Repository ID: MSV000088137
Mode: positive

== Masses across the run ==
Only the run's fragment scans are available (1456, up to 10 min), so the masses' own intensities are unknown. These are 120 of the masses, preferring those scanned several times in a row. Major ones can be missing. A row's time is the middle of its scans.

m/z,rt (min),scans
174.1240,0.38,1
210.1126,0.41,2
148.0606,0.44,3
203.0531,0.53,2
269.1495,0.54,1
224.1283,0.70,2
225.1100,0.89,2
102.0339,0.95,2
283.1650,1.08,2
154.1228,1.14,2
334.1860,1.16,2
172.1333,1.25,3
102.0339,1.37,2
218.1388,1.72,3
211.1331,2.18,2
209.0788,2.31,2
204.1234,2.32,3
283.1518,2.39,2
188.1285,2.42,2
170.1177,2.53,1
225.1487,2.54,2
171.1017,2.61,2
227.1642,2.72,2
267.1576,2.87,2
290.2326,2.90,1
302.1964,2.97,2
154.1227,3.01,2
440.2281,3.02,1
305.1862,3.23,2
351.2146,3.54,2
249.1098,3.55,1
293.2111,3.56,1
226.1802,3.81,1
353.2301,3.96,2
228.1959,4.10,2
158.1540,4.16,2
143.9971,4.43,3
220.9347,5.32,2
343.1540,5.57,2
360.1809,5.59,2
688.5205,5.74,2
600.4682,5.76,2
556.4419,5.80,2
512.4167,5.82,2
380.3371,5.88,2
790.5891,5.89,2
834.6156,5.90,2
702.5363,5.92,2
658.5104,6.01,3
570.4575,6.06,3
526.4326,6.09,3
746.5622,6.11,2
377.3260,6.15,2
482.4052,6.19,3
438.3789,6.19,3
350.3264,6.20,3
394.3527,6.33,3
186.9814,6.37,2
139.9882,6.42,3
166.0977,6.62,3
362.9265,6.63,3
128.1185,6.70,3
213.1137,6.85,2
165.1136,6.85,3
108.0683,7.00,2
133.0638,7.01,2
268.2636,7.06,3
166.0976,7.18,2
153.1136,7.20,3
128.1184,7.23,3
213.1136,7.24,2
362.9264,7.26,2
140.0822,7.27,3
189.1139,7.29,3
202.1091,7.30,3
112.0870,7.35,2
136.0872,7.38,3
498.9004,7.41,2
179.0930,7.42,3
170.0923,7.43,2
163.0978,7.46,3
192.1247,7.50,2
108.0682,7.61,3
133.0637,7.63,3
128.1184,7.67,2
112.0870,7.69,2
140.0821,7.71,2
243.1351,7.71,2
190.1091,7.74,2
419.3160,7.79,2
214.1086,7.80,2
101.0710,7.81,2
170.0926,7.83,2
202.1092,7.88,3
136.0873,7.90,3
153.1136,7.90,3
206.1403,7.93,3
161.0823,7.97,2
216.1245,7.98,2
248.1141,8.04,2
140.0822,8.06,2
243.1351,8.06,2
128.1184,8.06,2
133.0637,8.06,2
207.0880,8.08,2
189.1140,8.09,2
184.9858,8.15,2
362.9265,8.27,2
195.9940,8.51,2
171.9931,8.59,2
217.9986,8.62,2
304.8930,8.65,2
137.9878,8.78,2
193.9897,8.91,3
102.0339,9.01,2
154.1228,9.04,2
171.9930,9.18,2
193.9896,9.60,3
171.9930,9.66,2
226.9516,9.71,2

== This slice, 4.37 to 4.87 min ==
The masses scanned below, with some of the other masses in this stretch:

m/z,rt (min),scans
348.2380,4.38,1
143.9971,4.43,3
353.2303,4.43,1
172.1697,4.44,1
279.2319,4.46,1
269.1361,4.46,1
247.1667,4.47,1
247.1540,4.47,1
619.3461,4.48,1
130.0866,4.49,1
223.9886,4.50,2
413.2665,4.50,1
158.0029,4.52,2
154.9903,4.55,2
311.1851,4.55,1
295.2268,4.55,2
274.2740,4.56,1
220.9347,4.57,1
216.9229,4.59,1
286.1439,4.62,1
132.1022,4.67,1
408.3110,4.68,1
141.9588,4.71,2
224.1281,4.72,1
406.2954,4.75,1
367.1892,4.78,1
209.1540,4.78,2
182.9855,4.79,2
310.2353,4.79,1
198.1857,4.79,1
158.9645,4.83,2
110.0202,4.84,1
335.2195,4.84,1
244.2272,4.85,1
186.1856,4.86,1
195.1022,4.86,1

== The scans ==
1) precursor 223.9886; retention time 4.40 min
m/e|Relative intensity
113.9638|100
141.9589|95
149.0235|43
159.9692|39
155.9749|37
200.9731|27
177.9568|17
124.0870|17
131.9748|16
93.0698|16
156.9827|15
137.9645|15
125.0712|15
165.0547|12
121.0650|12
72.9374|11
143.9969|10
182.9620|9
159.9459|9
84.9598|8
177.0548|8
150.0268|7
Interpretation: Likely inorganic or metal-containing ion.

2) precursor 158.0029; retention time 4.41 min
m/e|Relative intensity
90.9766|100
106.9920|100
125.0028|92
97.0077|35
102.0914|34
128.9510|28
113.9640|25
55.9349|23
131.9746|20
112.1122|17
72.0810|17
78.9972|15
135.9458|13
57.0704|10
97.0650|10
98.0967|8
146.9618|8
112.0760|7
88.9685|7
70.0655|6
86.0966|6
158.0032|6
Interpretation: No confident formula. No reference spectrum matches.

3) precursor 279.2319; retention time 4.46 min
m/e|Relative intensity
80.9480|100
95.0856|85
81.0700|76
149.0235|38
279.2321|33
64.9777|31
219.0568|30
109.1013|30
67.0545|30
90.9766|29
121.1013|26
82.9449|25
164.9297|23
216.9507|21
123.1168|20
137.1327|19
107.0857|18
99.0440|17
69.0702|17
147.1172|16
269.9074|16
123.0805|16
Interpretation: Ion formula C18H31O2+; adduct and structure open. Likely class: Fatty Acyls.

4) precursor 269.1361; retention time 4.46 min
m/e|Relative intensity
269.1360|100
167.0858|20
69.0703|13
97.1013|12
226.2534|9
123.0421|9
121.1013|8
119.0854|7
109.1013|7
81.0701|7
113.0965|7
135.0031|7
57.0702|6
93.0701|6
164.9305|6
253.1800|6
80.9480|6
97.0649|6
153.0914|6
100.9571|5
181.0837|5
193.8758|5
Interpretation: Ion formula C12H22NaO5+; adduct and structure open. Another ion of the same compound would help confirm this.

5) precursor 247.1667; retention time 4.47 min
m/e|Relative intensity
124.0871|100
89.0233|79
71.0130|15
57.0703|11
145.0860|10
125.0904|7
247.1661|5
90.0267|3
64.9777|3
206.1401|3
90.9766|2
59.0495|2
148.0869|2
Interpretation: Ion formula C14H24NaO2+; adduct and structure open. Another ion of the same compound would help confirm this.

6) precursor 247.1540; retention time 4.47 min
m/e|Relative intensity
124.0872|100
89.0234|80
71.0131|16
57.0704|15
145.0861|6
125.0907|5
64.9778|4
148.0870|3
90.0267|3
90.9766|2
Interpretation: Ion formula C12H23O5+; adduct and structure open. Likely class: Hydroxy acids and derivatives.

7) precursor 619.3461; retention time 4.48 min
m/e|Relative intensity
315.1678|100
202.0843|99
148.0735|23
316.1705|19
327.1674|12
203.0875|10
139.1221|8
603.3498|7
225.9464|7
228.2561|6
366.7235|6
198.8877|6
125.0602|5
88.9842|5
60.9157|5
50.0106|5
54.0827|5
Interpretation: [M+Na]+ of C33H48N4O6, probably Stercobilinogen, CCC1C(=O)NC(Cc2[nH]c(Cc3[nH]c(CC4NC(=O)C(C)C4CC)c(C)c3CCC(=O)O)c(CCC(=O)O)c2C)C1C.
Ranked candidates for C33H48N4O6 [M+Na]+:
  Stercobilinogen, CCC1C(=O)NC(Cc2[nH]c(Cc3[nH]c(CC4NC(=O)C(C)C4CC)c(C)c3CCC(=O)O)c(CCC(=O)O)c2C)C1C, p=0.75
  not listed, p=0.25

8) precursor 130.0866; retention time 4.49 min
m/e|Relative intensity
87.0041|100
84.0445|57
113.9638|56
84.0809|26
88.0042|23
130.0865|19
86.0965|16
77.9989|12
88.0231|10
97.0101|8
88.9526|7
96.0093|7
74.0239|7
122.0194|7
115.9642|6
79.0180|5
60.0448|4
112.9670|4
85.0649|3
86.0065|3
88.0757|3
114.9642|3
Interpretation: Mass differences fit CO2 to 86.0965, CH2O2 to 84.0809, C2H6O to 84.0445. Likely formula C6H11NO2 ([M+H]+, ion C6H12NO2+). Some main peaks are unassigned, so the spectrum may be mixed.

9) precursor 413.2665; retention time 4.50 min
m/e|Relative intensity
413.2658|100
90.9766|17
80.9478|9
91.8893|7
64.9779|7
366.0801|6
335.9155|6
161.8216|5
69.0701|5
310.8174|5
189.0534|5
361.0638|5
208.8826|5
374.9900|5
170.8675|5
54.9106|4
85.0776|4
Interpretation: Best ion formula, uncertain: C24H38NaO4+. A better scan would help confirm this.

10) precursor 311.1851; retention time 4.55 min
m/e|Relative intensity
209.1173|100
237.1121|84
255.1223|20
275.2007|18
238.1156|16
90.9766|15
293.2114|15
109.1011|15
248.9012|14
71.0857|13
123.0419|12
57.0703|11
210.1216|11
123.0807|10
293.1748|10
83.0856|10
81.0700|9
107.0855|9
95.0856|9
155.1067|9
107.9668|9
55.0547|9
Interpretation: Mass differences fit C4H8 to 255.1223. Likely formula C17H26O5 ([M+H]+, ion C17H27O5+).

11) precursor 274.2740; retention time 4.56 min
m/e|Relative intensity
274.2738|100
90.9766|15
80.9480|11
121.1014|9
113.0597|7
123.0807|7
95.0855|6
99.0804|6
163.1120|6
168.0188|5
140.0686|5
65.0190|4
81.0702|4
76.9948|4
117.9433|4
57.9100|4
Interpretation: Ion formula C16H36NO2+; adduct and structure open. A better scan would help confirm this.

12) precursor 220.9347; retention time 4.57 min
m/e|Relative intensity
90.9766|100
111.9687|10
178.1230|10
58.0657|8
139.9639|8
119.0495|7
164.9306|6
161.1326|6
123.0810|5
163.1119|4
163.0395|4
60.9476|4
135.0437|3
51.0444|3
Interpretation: No confident formula. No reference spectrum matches.

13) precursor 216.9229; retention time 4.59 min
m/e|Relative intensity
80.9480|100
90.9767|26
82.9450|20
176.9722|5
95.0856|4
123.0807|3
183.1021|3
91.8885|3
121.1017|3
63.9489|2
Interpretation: Probably not a sample metabolite as such: salt cluster ion, C2O2ClF3Na3+.

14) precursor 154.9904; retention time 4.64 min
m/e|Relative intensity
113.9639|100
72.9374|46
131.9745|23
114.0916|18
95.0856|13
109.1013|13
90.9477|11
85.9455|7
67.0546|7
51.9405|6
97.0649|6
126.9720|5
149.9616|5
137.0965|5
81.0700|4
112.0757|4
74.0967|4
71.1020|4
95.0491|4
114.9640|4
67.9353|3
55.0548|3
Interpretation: Probably not a sample metabolite as such: iron adduct ion, FeC4H7N2O+.

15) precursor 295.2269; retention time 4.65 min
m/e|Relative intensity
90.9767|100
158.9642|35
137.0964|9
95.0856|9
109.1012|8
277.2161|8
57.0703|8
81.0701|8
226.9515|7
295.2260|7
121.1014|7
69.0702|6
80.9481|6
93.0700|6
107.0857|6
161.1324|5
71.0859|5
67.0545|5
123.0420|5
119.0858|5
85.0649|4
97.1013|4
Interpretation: Likely formula C18H30O3 ([M+H]+, ion C18H31O3+). Some main peaks are unassigned, so the spectrum may be mixed.

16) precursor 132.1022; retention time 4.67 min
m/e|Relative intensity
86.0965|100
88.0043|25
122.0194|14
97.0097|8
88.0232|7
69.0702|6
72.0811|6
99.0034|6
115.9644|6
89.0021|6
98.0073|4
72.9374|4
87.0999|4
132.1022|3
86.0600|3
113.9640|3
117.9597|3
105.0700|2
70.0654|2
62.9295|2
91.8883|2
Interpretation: Mass differences fit CH2O2 to 86.0965. [M+H]+ of C6H13NO2; a weak lead is Leucine, CC(C)CC(N)C(=O)O or something close to it. Likely class: Carboxylic acids and derivatives.

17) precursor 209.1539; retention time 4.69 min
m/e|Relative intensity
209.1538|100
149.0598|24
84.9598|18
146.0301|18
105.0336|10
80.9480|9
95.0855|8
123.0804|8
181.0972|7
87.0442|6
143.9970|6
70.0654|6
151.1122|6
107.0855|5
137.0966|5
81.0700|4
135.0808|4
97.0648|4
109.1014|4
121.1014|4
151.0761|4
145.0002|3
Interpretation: Low-mass fragments fit 151.1122 C10H15O+, 123.0804 C8H11O+, 107.0855 C8H11+, 95.0855 C7H11+, 87.0442 C4H7O2+. No confident formula. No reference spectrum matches.

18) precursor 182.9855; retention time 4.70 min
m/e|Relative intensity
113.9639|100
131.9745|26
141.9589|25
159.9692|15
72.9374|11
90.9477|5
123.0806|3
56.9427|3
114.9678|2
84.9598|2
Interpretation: Likely inorganic or metal-containing ion.

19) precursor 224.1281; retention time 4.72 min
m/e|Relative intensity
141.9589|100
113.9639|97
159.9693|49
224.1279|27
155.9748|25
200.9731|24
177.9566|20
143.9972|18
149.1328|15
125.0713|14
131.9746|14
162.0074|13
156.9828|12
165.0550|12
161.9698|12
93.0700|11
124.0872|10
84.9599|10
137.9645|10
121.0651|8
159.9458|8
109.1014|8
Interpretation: Mass differences fit C3H9N to 165.0550. Best ion formula, uncertain: C12H18NO3+. The call may need more than this one scan. Some main peaks are unassigned, so the spectrum may be mixed.

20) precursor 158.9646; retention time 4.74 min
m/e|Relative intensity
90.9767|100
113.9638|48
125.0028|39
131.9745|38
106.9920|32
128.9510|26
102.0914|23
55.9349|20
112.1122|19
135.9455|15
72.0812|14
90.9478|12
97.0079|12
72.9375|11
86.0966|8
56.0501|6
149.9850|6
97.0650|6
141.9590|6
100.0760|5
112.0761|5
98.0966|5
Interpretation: Likely salt cluster ion. A better scan would help confirm this.

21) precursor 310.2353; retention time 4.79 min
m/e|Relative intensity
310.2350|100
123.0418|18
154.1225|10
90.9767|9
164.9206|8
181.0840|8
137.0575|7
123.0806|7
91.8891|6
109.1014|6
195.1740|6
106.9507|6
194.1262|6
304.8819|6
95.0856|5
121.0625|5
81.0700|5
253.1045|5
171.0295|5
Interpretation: Best ion formula, uncertain: C16H33NNaO3+.
Ranked candidates for C16H33NO3 [M+Na]+:
  N-[2-(2-hydroxyethoxy)ethyl]dodecanamide, CCCCCCCCCCCC(=O)NCCOCCO, p=0.08
  2-hydroxypropyl N-dodecylcarbamate, CCCCCCCCCCCCNC(=O)OCC(C)O, p=0.03
  not listed, p=0.89

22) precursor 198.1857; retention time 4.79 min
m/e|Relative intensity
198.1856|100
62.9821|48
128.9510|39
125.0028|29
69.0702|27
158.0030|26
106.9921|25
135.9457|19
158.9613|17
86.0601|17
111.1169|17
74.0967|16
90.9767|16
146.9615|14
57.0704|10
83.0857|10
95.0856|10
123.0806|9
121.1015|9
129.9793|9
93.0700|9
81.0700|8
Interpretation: Ion formula C12H24NO+; adduct and structure open. A better scan would help confirm this. Some main peaks are unassigned, so the spectrum may be mixed.

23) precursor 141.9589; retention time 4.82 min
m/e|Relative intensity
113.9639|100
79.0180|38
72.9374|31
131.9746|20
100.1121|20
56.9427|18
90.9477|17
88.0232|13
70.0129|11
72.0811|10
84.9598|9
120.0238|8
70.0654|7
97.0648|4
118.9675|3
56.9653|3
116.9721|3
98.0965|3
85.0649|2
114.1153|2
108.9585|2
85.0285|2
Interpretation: Probably not a sample metabolite as such: iron adduct ion, FeC3H4NO2+.

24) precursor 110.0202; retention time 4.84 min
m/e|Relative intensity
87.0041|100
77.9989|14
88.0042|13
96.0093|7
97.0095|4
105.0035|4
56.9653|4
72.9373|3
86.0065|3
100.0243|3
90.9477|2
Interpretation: Likely inorganic or metal-containing ion. A better scan would help confirm this.

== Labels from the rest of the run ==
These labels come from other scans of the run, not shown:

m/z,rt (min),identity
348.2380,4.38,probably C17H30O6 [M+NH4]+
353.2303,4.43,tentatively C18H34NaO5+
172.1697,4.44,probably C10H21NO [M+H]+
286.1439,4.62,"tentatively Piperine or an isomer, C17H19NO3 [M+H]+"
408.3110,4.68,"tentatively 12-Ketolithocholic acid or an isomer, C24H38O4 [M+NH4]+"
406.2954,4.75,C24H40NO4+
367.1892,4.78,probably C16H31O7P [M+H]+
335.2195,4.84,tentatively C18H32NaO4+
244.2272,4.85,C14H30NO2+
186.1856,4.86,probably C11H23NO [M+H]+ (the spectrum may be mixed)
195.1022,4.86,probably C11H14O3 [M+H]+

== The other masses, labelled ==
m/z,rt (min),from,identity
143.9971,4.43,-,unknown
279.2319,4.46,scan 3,C18H31O2+
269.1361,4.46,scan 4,probably C12H22NaO5+
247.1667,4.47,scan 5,probably C14H24NaO2+
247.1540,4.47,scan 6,C12H23O5+
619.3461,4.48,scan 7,"likely Stercobilinogen, C33H48N4O6 [M+Na]+"
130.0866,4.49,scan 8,probably C6H11NO2 [M+H]+ (the spectrum may be mixed)
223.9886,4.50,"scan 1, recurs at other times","probably an inorganic or metal-containing ion (perhaps background, or a peak's tail)"
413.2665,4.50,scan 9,tentatively C24H38NaO4+
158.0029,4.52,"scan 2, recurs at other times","unknown (perhaps background, or a peak's tail)"
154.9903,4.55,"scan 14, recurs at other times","probably an iron adduct ion (perhaps background, or a peak's tail)"
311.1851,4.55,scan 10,probably C17H26O5 [M+H]+
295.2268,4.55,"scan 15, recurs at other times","probably C18H30O3 [M+H]+ (the spectrum may be mixed) (perhaps background, or a peak's tail)"
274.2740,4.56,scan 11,probably C16H36NO2+
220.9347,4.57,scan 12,unknown
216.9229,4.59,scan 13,probably a salt cluster ion
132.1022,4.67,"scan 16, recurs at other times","tentatively Leucine or an isomer, C6H13NO2 [M+H]+ (perhaps background, or a peak's tail)"
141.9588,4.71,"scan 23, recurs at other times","probably an iron adduct ion (perhaps background, or a peak's tail)"
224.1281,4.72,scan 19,tentatively C12H18NO3+ (the spectrum may be mixed)
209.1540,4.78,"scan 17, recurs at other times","unknown (perhaps background, or a peak's tail)"
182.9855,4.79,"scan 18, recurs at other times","probably an inorganic or metal-containing ion (perhaps background, or a peak's tail)"
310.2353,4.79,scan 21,tentatively C16H33NNaO3+
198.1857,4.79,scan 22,probably C12H24NO+ (the spectrum may be mixed)
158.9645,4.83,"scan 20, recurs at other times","probably a salt cluster ion (perhaps background, or a peak's tail)"
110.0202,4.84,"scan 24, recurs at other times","probably an inorganic or metal-containing ion (perhaps background, or a peak's tail)"